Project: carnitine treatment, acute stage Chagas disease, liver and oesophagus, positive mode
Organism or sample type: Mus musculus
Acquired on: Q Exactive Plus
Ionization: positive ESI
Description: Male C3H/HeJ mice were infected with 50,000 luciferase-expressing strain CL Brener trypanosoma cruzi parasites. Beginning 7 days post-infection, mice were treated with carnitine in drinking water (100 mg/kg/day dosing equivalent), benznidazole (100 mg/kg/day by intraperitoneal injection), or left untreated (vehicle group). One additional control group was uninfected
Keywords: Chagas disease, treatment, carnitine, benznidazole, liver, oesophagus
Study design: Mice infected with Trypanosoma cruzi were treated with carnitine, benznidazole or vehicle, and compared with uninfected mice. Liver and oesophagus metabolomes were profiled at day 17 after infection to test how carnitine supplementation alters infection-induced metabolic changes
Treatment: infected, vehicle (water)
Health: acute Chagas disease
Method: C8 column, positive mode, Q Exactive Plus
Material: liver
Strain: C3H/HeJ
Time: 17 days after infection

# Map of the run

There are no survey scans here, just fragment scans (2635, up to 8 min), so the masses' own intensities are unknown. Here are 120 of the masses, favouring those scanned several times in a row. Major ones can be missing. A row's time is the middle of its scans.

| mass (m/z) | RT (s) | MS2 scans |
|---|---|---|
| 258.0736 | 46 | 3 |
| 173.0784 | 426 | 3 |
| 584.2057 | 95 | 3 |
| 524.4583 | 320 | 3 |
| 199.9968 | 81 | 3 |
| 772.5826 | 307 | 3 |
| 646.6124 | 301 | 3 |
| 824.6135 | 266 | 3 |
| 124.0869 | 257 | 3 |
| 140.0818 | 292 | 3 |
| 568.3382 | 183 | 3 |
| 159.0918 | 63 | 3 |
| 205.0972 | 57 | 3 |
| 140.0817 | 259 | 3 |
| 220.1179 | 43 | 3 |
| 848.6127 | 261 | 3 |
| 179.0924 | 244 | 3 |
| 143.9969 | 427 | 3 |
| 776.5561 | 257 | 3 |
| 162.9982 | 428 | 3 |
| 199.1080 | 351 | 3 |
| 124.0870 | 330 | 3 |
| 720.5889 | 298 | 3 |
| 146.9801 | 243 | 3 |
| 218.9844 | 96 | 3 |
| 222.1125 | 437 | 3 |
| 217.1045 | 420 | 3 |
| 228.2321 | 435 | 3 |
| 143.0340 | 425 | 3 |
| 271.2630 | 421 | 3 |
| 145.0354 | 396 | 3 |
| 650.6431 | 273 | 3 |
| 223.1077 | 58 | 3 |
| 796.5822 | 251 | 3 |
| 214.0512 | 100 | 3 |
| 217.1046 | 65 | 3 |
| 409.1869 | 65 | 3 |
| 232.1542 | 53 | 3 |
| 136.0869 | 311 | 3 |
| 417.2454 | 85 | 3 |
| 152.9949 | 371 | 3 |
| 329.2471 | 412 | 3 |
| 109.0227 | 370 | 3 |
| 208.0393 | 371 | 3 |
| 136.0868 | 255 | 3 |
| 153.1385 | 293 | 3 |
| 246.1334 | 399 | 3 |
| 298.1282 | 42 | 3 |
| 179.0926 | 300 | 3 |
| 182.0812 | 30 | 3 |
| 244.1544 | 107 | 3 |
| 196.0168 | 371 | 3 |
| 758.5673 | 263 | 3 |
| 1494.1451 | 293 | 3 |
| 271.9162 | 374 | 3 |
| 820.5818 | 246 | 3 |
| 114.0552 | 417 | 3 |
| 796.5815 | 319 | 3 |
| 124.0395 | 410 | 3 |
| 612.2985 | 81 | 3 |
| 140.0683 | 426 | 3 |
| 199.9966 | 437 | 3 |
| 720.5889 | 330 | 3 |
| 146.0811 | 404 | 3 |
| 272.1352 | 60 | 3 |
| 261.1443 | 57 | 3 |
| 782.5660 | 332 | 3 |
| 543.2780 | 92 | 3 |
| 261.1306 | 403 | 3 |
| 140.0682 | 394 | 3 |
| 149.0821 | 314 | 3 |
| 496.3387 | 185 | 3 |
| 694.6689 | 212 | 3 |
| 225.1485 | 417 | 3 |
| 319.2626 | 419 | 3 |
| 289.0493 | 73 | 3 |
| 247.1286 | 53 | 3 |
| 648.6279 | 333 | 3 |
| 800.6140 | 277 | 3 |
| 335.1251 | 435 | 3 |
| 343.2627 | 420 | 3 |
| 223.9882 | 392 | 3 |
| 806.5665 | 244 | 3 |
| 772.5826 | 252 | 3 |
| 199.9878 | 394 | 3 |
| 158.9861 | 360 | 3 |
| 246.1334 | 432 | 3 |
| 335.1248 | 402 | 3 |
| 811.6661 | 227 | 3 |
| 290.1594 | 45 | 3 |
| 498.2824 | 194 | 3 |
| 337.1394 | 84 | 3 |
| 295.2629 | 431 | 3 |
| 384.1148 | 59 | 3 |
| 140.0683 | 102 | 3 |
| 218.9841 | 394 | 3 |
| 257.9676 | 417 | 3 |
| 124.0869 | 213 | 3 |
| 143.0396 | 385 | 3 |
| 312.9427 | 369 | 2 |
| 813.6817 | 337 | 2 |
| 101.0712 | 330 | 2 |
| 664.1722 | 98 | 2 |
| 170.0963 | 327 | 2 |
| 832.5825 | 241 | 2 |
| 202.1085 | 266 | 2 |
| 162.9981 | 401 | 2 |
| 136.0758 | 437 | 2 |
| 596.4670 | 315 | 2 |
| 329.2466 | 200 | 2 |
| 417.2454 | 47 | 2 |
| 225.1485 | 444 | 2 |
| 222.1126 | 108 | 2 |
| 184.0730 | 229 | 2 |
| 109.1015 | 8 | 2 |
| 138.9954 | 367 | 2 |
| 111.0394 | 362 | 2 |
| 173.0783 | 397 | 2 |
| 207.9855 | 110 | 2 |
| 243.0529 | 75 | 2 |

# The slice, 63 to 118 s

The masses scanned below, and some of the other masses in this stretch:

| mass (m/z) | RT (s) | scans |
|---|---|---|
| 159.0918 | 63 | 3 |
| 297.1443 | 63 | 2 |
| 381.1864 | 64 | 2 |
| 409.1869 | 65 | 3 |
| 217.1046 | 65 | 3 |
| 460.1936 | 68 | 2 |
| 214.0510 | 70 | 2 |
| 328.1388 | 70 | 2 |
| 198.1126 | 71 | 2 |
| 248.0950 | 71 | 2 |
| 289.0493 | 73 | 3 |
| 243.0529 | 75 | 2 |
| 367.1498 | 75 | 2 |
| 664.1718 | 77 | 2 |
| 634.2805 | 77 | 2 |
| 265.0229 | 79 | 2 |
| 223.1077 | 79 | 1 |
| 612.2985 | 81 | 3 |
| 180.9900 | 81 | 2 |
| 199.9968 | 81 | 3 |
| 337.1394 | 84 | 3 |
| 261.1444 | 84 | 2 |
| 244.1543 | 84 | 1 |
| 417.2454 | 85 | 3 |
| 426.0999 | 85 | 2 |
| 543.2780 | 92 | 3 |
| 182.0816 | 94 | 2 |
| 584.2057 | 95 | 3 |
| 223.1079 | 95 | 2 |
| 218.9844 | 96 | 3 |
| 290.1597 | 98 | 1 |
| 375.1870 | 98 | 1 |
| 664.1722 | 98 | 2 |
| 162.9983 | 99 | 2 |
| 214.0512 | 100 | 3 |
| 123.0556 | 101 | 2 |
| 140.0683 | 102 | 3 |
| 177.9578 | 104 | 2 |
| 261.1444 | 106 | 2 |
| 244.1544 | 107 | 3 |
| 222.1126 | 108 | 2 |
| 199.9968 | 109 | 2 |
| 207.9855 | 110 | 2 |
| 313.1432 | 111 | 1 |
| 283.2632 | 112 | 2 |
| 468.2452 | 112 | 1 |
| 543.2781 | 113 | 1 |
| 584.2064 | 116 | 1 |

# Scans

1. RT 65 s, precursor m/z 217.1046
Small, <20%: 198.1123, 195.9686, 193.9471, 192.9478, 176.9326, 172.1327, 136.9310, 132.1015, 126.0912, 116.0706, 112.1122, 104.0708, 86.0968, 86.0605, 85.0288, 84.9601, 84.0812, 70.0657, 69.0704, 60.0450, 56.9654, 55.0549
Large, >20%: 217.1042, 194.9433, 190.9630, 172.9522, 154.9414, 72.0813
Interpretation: Reads as inorganic or metal-containing ion. This scan alone may not settle the call. Confidence 0.78.

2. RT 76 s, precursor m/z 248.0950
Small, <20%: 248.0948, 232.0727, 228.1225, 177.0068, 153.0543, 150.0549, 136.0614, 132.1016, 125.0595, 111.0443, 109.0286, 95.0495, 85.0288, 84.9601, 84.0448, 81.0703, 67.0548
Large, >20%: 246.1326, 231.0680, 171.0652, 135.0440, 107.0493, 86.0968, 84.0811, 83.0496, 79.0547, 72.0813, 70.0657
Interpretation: Formula only (level 4): ion C10H18NO4S+; adduct uncertain.
Peak formulas, by exact mass:
m/z 67.0548 C5H7+
m/z 70.0657 C4H8N+
m/z 72.0813 C4H10N+
m/z 79.0547 C6H7+
m/z 81.0703 C6H9+
m/z 83.0496 C5H7O+
m/z 84.0448 C4H6NO+
m/z 84.0811 C5H10N+
m/z 85.0288 C4H5O2+
m/z 86.0968 C5H12N+
m/z 95.0495 C6H7O+
m/z 107.0493 C7H7O+
m/z 109.0286 C6H5O2+
m/z 111.0443 C6H7O2+
m/z 125.0595 C7H9O2+
m/z 132.1016 C6H14NO2+
m/z 135.0440 C8H7O2+
m/z 136.0614 C4H10NO4+
m/z 150.0549 C8H8NO2+
m/z 153.0543 C8H9O3+
m/z 171.0652 C8H11O4+
m/z 231.0680 C10H15O4S+
m/z 248.0948 C10H18NO4S+ precursor

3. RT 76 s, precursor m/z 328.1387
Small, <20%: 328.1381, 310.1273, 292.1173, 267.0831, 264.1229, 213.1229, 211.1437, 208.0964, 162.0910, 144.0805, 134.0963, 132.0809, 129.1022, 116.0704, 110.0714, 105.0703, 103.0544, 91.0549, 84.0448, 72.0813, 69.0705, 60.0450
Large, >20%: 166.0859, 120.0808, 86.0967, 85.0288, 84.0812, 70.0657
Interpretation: Ion C15H22NO7+, likely [M+H]+ of C15H21NO7; structure open. Confidence 0.93.
Peak formulas, by exact mass:
m/z 60.0450 C2H6NO+
m/z 69.0705 C5H9+
m/z 70.0657 C4H8N+
m/z 72.0813 C4H10N+
m/z 84.0448 C4H6NO+
m/z 84.0812 C5H10N+
m/z 85.0288 C4H5O2+
m/z 86.0967 C5H12N+
m/z 91.0549 C7H7+
m/z 103.0544 C8H7+
m/z 105.0703 C8H9+
m/z 116.0704 C5H10NO2+
m/z 120.0808 C8H10N+
m/z 132.0809 C9H10N+
m/z 134.0963 C9H12N+
m/z 144.0805 C10H10N+
m/z 162.0910 C10H12NO+
m/z 166.0859 C9H12NO2+
m/z 208.0964 C11H14NO3+
m/z 264.1229 C14H18NO4+
m/z 292.1173 C15H18NO5+
m/z 310.1273 C15H20NO6+
m/z 328.1381 C15H22NO7+ precursor
Possible structures for C15H21NO7 [M+H]+ (probability):
O=CC(NC(Cc1ccccc1)C(=O)O)C(O)C(O)C(O)CO, p=22%
O=C(O)C(Cc1ccccc1)NC1OC(CO)C(O)C(O)C1O (in silico), p=8%
not listed, p=70%

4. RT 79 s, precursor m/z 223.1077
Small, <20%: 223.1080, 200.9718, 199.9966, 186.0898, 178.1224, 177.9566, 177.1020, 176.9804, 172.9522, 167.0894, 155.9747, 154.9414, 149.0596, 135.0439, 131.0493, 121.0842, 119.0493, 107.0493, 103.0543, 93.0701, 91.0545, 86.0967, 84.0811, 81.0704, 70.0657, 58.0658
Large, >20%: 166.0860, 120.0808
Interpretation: Putatively Glycyl-L-phenylalanine (C11H14N2O3, [M+H]+): NCC(=O)NC(Cc1ccccc1)C(=O)O.
Peak formulas, by exact mass:
m/z 58.0658 C3H8N+
m/z 70.0657 C4H8N+
m/z 84.0811 C5H10N+
m/z 86.0967 C5H12N+
m/z 91.0545 C7H7+ benzyl/tropylium
m/z 93.0701 C7H9+
m/z 103.0543 C8H7+
m/z 107.0493 C7H7O+
m/z 119.0493 C8H7O+
m/z 120.0808 C8H10N+ phenylalanine immonium
m/z 131.0493 C9H7O+
m/z 135.0439 C8H7O2+
m/z 149.0596 C9H9O2+
m/z 166.0860 C9H12NO2+
m/z 177.1020 C10H13N2O+
m/z 223.1080 C11H15N2O3+ precursor

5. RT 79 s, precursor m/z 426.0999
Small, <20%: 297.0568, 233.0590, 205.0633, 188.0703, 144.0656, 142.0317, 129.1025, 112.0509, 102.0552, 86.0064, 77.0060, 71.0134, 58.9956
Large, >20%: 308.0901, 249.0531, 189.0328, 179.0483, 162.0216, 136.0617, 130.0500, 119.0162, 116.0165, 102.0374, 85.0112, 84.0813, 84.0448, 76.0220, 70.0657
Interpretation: Ion C14H24N3O8S2+, likely [M+H]+ of C14H23N3O8S2; structure open. Confidence 0.91.
Peak formulas, by exact mass:
m/z 58.9956 C2H3S+
m/z 70.0657 C4H8N+
m/z 71.0134 C3H3O2+
m/z 76.0220 C2H6NS+
m/z 77.0060 C2H5OS+
m/z 84.0448 C4H6NO+
m/z 84.0813 C5H10N+
m/z 85.0112 C4H5S+
m/z 86.0064 C3H4NS+
m/z 102.0374 C4H8NS+
m/z 102.0552 C4H8NO2+
m/z 112.0509 C4H6N3O+
m/z 116.0165 C4H6NOS+
m/z 119.0162 C4H7O2S+
m/z 129.1025 C6H13N2O+
m/z 130.0500 C5H8NO3+
m/z 142.0317 C6H8NOS+
m/z 144.0656 C6H10NO3+
m/z 162.0216 C5H8NO3S+
m/z 179.0483 C5H11N2O3S+
m/z 188.0703 C11H10NO2+
m/z 233.0590 C8H13N2O4S+
m/z 297.0568 C9H17N2O5S2+
Possible structures for C14H23N3O8S2 [M+H]+ (probability):
CSC(CC(=O)O)SCC(NC(=O)CCC(N)C(=O)O)C(=O)NCC(=O)O (in silico), p=22%
not listed, p=78%

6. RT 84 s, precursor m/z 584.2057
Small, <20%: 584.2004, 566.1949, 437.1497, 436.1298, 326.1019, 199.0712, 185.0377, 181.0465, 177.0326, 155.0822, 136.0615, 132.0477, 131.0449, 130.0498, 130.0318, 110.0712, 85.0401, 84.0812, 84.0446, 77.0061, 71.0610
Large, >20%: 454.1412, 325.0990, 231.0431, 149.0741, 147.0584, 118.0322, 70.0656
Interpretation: Ion C21H38N5O10S2+, likely [M+H]+ of C21H37N5O10S2; structure open. Confidence 0.94.
Peak formulas, by exact mass:
m/z 70.0656 C4H8N+
m/z 71.0610 C3H7N2+
m/z 77.0061 C2H5OS+
m/z 84.0446 C4H6NO+
m/z 84.0812 C5H10N+
m/z 118.0322 C4H8NOS+
m/z 130.0318 C5H8NOS+
m/z 130.0498 C5H8NO3+
m/z 131.0449 C4H7N2O3+
m/z 147.0584 C5H11N2OS+
m/z 149.0741 C5H13N2OS+
m/z 155.0822 C7H11N2O2+
m/z 177.0326 C5H9N2O3S+
m/z 185.0377 C7H9N2O2S+
m/z 566.1949 C21H36N5O9S2+
m/z 584.2004 C21H38N5O10S2+ precursor
Possible structures for C21H37N5O10S2 [M+H]+ (probability):
CC(C)(CO)C(O)C(=O)NCCC(=O)NCCSSCC(NC(=O)CCC(N)C(=O)O)C(=O)NCC(=O)O (in silico), p=23%
not listed, p=77%

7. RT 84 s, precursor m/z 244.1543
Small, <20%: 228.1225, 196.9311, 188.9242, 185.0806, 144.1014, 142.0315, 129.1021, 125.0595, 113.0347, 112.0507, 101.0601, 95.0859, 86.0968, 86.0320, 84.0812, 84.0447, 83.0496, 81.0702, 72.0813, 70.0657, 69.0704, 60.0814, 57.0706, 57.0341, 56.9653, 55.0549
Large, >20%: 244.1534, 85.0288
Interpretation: Fragments are those of a acylcarnitine. Mass fits CAR 5:1, C12H21NO4, as [M+H]+. The chain is known only by its carbons and double bonds.
Peak formulas, by exact mass:
m/z 55.0549 C4H7+
m/z 60.0814 C3H10N+
m/z 70.0657 C4H8N+
m/z 72.0813 C4H10N+
m/z 83.0496 C5H7O+
m/z 84.0447 C4H6NO+
m/z 84.0812 C5H10N+
m/z 85.0288 C4H5O2+
m/z 86.0968 C5H12N+
m/z 185.0806 C9H13O4+
m/z 228.1225 C11H18NO4+
m/z 244.1534 C12H22NO4+ precursor

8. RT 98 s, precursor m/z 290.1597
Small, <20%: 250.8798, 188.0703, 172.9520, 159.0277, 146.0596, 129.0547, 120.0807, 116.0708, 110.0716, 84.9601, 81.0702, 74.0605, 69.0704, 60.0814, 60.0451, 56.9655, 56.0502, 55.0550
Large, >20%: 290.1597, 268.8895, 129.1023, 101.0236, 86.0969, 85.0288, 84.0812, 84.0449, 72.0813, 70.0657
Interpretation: [M+H]+ of CAR 6:1;O2, C13H23NO6 (rule-based lipid annotation). Only the carbons, unsaturation and extra oxygens of the chain are known.
Peak formulas, by exact mass:
m/z 55.0550 C4H7+
m/z 56.0502 C3H6N+
m/z 60.0451 C2H6NO+
m/z 60.0814 C3H10N+
m/z 69.0704 C5H9+
m/z 70.0657 C4H8N+
m/z 72.0813 C4H10N+
m/z 74.0605 C3H8NO+
m/z 81.0702 C6H9+
m/z 84.0449 C4H6NO+
m/z 84.0812 C5H10N+
m/z 85.0288 C4H5O2+
m/z 86.0969 C5H12N+
m/z 101.0236 C4H5O3+
m/z 116.0708 C5H10NO2+
m/z 120.0807 C8H10N+
m/z 129.0547 C6H9O3+
m/z 146.0596 C9H8NO+
m/z 188.0703 C11H10NO2+
m/z 290.1597 C13H24NO6+ precursor

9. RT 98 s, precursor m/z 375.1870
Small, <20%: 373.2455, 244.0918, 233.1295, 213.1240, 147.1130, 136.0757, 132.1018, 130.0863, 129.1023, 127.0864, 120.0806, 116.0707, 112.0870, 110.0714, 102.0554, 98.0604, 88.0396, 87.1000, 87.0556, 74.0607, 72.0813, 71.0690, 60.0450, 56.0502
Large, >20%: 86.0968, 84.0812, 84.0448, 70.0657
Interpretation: Ion C15H27N4O7+, likely [M+H]+ of C15H26N4O7; structure open. Confidence 0.78.
Peak formulas, by exact mass:
m/z 56.0502 C3H6N+
m/z 70.0657 C4H8N+
m/z 72.0813 C4H10N+
m/z 84.0448 C4H6NO+
m/z 84.0812 C5H10N+
m/z 86.0968 C5H12N+
m/z 88.0396 C3H6NO2+
m/z 102.0554 C4H8NO2+
m/z 110.0714 C5H8N3+
m/z 116.0707 C5H10NO2+
m/z 129.1023 C6H13N2O+
m/z 130.0863 C6H12NO2+
m/z 132.1018 C6H14NO2+
m/z 136.0757 C8H10NO+
m/z 147.1130 C6H15N2O2+
m/z 213.1240 C10H17N2O3+
Possible structures for C15H26N4O7 [M+H]+ (probability):
Gln-Asp-Ile, CCC(C)C(NC(=O)C(CC(=O)O)NC(=O)C(N)CCC(N)=O)C(=O)O, p=7%
Asn-Glu-Ile, CCC(C)C(NC(=O)C(CCC(=O)O)NC(=O)C(N)CC(N)=O)C(=O)O, p=3%
not listed, p=90%

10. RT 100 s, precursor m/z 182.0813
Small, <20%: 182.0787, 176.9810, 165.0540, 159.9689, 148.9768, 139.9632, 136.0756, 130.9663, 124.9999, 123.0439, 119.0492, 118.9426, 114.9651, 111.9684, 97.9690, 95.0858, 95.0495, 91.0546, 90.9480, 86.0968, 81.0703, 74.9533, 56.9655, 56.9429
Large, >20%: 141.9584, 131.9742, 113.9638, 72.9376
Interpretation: The ion is C9H12NO3+. Much of the strong signal is not assigned to this ion.

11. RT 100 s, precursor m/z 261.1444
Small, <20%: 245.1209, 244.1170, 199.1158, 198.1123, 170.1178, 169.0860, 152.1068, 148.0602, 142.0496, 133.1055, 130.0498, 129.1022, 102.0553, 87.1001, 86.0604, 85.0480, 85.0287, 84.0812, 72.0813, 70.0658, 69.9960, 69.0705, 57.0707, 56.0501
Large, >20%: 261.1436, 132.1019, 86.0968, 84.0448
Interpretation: gamma-Glutamylleucine, C11H20N2O5, [M+H]+, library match (level 2). SMILES CC(C)CC(NC(=O)CCC(N)C(=O)O)C(=O)O Isomers are not excluded.
Peak formulas, by exact mass:
m/z 56.0501 C3H6N+
m/z 84.0448 C4H6NO+
m/z 86.0604 C4H8NO+
m/z 86.0968 C5H12N+
m/z 102.0553 C4H8NO2+
m/z 130.0498 C5H8NO3+
m/z 132.1019 C6H14NO2+
m/z 142.0496 C6H8NO3+
m/z 152.1068 C9H14NO+
m/z 169.0860 C9H13O3+
m/z 170.1178 C9H16NO2+
m/z 198.1123 C10H16NO3+
m/z 244.1170 C11H18NO5+
m/z 261.1436 C11H21N2O5+ precursor

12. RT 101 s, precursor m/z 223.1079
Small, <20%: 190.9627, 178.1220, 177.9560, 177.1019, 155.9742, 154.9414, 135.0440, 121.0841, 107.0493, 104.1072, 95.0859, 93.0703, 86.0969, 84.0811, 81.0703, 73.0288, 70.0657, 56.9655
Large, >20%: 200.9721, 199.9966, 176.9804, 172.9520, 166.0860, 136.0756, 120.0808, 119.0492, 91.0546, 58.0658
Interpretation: [M+H]+ of C11H14N2O3; a weak lead is Glycyl-phenylalanine, NCC(=O)NC(Cc1ccccc1)C(=O)O or something close to it. Confidence 0.56. Likely class: Carboxylic acids and derivatives.
Peak formulas, by exact mass:
m/z 58.0658 C3H8N+
m/z 70.0657 C4H8N+
m/z 73.0288 C3H5O2+
m/z 81.0703 C6H9+
m/z 84.0811 C5H10N+
m/z 86.0969 C5H12N+
m/z 91.0546 C7H7+
m/z 93.0703 C7H9+
m/z 95.0859 C7H11+
m/z 107.0493 C7H7O+
m/z 119.0492 C8H7O+
m/z 120.0808 C8H10N+
m/z 135.0440 C8H7O2+
m/z 136.0756 C8H10NO+
m/z 166.0860 C9H12NO2+
m/z 177.1019 C10H13N2O+

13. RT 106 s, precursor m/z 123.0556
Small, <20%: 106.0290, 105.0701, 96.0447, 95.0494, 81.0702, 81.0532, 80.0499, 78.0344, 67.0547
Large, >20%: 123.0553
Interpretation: [M+H]+ of C6H6N2O; a weak lead is Nicotinamide, NC(=O)c1cccnc1 or something close to it. Confidence 0.66.
Peak formulas, by exact mass:
m/z 78.0344 C5H4N+
m/z 80.0499 C5H6N+
m/z 96.0447 C5H6NO+
m/z 106.0290 C6H4NO+
m/z 123.0553 C6H7N2O+ precursor
Possible structures for C6H6N2O [M+H]+ (probability):
Nicotinamide, NC(=O)c1cccnc1, p=44%
not listed, p=56%

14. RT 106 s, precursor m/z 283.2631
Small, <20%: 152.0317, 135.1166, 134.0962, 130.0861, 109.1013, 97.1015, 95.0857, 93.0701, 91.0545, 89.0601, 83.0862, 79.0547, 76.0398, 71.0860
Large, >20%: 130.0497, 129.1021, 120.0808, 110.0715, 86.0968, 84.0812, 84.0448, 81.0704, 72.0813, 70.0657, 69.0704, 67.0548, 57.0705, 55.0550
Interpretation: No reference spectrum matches. No confident formula. By mass alone: 109.1013 C8H13+, 97.1015 C7H13+, 95.0857 C7H11+, 89.0601 C4H9O2+, 83.0862 C6H11+, 81.0704 C6H9+, 79.0547 C6H7+, 76.0398 C2H6NO2+, 72.0813 C4H10N+, 71.0860 C5H11+, 70.0657 C4H8N+, 69.0704 C5H9+, 67.0548 C5H7+, 57.0705 C4H9+, 55.0550 C4H7+.

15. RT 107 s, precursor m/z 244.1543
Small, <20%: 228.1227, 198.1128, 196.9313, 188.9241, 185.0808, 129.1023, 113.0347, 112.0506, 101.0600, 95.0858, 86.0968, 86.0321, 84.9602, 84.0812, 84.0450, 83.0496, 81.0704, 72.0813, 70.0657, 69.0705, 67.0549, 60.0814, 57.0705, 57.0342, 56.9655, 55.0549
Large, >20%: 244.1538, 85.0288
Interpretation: Fragments are those of a acylcarnitine. Mass fits CAR 5:1, C12H21NO4, as [M+H]+.
Peak formulas, by exact mass:
m/z 55.0549 C4H7+
m/z 69.0705 C5H9+
m/z 70.0657 C4H8N+
m/z 72.0813 C4H10N+
m/z 83.0496 C5H7O+
m/z 84.0812 C5H10N+
m/z 85.0288 C4H5O2+
m/z 86.0968 C5H12N+
m/z 185.0808 C9H13O4+
m/z 228.1227 C11H18NO4+
m/z 244.1538 C12H22NO4+ precursor

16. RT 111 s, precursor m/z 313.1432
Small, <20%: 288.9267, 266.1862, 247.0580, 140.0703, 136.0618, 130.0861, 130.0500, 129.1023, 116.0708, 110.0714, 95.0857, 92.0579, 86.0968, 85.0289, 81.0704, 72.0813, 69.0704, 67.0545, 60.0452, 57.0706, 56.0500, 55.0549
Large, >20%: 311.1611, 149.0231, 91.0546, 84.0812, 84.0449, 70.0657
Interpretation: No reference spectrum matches. No confident formula. By mass alone: 95.0857 C7H11+, 91.0546 C7H7+, 86.0968 C5H12N+, 85.0289 C4H5O2+, 84.0812 C5H10N+, 84.0449 C4H6NO+, 81.0704 C6H9+, 72.0813 C4H10N+, 70.0657 C4H8N+, 69.0704 C5H9+, 57.0706 C4H9+.

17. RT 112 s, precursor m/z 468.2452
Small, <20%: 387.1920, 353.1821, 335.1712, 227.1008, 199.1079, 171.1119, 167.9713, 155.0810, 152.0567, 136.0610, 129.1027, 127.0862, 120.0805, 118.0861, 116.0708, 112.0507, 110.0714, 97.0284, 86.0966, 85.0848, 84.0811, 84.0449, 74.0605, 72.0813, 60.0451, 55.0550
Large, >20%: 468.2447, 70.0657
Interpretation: Ion C21H34N5O7+, likely [M+H]+ of C21H33N5O7; structure open. Confidence 0.96.
Peak formulas, by exact mass:
m/z 70.0657 C4H8N+
m/z 72.0813 C4H10N+
m/z 84.0449 C4H6NO+
m/z 84.0811 C5H10N+
m/z 110.0714 C5H8N3+
m/z 116.0708 C5H10NO2+
m/z 127.0862 C6H11N2O+
m/z 152.0567 C5H6N5O+
m/z 155.0810 C7H11N2O2+
m/z 199.1079 C9H15N2O3+
m/z 335.1712 C16H23N4O4+
m/z 353.1821 C16H25N4O5+
m/z 468.2447 C21H34N5O7+ precursor
Possible structures for C21H33N5O7 [M+H]+ (probability):
CC(O)C(NC(=O)C1CCCN1C(=O)CNC(=O)C1CCCN1)C(=O)N1CCCC1C(=O)O (in silico), p=19%
not listed, p=81%

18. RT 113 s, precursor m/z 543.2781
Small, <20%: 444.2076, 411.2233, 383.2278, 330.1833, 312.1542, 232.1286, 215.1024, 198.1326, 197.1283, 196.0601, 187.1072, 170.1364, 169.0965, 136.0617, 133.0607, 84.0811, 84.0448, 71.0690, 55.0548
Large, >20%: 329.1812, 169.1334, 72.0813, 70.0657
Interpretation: Ion C23H39N6O9+, likely [M+H]+ of C23H38N6O9; structure open. Confidence 0.99.
Peak formulas, by exact mass:
m/z 70.0657 C4H8N+
m/z 72.0813 C4H10N+
m/z 133.0607 C4H9N2O3+
m/z 169.1334 C9H17N2O+
m/z 197.1283 C10H17N2O2+
m/z 411.2233 C19H31N4O6+
Possible structures for C23H38N6O9 [M+H]+ (probability):
CC(C)C(N)C(=O)NC(CC(=O)O)C(=O)N1CCCC1C(=O)NC(C(=O)NC(CC(N)=O)C(=O)O)C(C)C (in silico), p=20%
not listed, p=80%

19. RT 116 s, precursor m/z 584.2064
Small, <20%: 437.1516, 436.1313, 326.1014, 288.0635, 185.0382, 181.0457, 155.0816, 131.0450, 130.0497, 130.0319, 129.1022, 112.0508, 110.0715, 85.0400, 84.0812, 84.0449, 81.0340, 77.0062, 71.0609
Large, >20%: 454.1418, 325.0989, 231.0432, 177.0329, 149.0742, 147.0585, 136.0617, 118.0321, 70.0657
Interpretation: Ion C21H38N5O10S2+, likely [M+H]+ of C21H37N5O10S2; structure open. Confidence 0.94.
Peak formulas, by exact mass:
m/z 70.0657 C4H8N+
m/z 71.0609 C3H7N2+
m/z 77.0062 C2H5OS+
m/z 81.0340 C5H5O+
m/z 84.0449 C4H6NO+
m/z 84.0812 C5H10N+
m/z 85.0400 C3H5N2O+
m/z 110.0715 C5H8N3+
m/z 112.0508 C4H6N3O+
m/z 118.0321 C4H8NOS+
m/z 129.1022 C6H13N2O+
m/z 130.0319 C5H8NOS+
m/z 130.0497 C5H8NO3+
m/z 131.0450 C4H7N2O3+
m/z 136.0617 C5H6N5+
m/z 147.0585 C5H11N2OS+
m/z 149.0742 C5H13N2OS+
m/z 155.0816 C7H11N2O2+
Possible structures for C21H37N5O10S2 [M+H]+ (probability):
CC(C)(CO)C(O)C(=O)NCCC(=O)NCCSSCC(NC(=O)CCC(N)C(=O)O)C(=O)NCC(=O)O (in silico), p=23%
not listed, p=77%

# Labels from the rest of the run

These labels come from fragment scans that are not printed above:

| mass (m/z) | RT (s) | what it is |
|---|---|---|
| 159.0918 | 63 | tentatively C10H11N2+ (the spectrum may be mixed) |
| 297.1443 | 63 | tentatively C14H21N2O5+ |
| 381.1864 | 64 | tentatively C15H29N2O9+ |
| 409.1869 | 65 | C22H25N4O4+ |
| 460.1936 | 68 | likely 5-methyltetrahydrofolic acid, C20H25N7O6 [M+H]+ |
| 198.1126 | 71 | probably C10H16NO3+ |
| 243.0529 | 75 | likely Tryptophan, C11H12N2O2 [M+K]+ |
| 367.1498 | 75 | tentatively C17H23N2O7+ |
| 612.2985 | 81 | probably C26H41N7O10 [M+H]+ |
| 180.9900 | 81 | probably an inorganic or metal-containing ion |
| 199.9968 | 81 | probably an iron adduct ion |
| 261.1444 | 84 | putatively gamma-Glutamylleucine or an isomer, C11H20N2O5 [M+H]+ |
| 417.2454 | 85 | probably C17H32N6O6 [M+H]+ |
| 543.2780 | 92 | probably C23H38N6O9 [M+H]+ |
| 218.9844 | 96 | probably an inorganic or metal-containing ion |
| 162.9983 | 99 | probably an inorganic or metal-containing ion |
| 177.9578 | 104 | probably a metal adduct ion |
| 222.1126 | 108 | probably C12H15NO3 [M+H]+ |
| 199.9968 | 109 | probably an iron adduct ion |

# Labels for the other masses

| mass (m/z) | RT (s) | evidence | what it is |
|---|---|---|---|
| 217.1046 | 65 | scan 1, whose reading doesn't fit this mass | unknown |
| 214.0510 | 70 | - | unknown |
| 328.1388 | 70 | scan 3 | probably C15H21NO7 [M+H]+ |
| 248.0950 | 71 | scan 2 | C10H18NO4S+ |
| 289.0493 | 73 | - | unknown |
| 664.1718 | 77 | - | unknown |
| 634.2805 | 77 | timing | probably [M+Na]+ of the molecule that gives 612.2985 (C26H41N7O10) |
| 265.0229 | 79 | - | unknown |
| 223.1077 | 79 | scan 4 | putatively Glycyl-L-phenylalanine, C11H14N2O3 [M+H]+ |
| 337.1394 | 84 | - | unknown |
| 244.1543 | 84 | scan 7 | CAR 5:1, C12H21NO4 [M+H]+ |
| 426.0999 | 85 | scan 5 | probably C14H23N3O8S2 [M+H]+ |
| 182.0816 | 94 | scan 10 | probably C9H12NO3+ (the spectrum may be mixed) |
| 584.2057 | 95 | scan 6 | probably C21H37N5O10S2 [M+H]+ |
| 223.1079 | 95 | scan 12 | tentatively Glycyl-phenylalanine or an isomer, C11H14N2O3 [M+H]+ |
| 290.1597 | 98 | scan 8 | CAR 6:1;O2, C13H23NO6 [M+H]+ |
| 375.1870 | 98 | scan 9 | probably C15H26N4O7 [M+H]+ |
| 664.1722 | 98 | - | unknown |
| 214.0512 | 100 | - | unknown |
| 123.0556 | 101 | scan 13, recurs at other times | tentatively Nicotinamide or an isomer, C6H6N2O [M+H]+ (perhaps background, or a peak's tail) |
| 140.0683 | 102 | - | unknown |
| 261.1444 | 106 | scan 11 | putatively gamma-Glutamylleucine or an isomer, C11H20N2O5 [M+H]+ |
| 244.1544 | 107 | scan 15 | CAR 5:1, C12H21NO4 [M+H]+ |
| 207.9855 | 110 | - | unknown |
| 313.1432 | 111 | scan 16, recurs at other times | unknown (perhaps background, or a peak's tail) |
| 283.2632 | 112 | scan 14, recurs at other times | unknown (perhaps background, or a peak's tail) |
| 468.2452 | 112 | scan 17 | probably C21H33N5O7 [M+H]+ |
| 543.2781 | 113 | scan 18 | probably C23H38N6O9 [M+H]+ |
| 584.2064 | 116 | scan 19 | probably C21H37N5O10S2 [M+H]+ |

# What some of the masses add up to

- At 81 s, 2 masses probably come from one molecule, C26H41N7O10: 612.2985 [M+H]+ and 634.2805 [M+Na]+.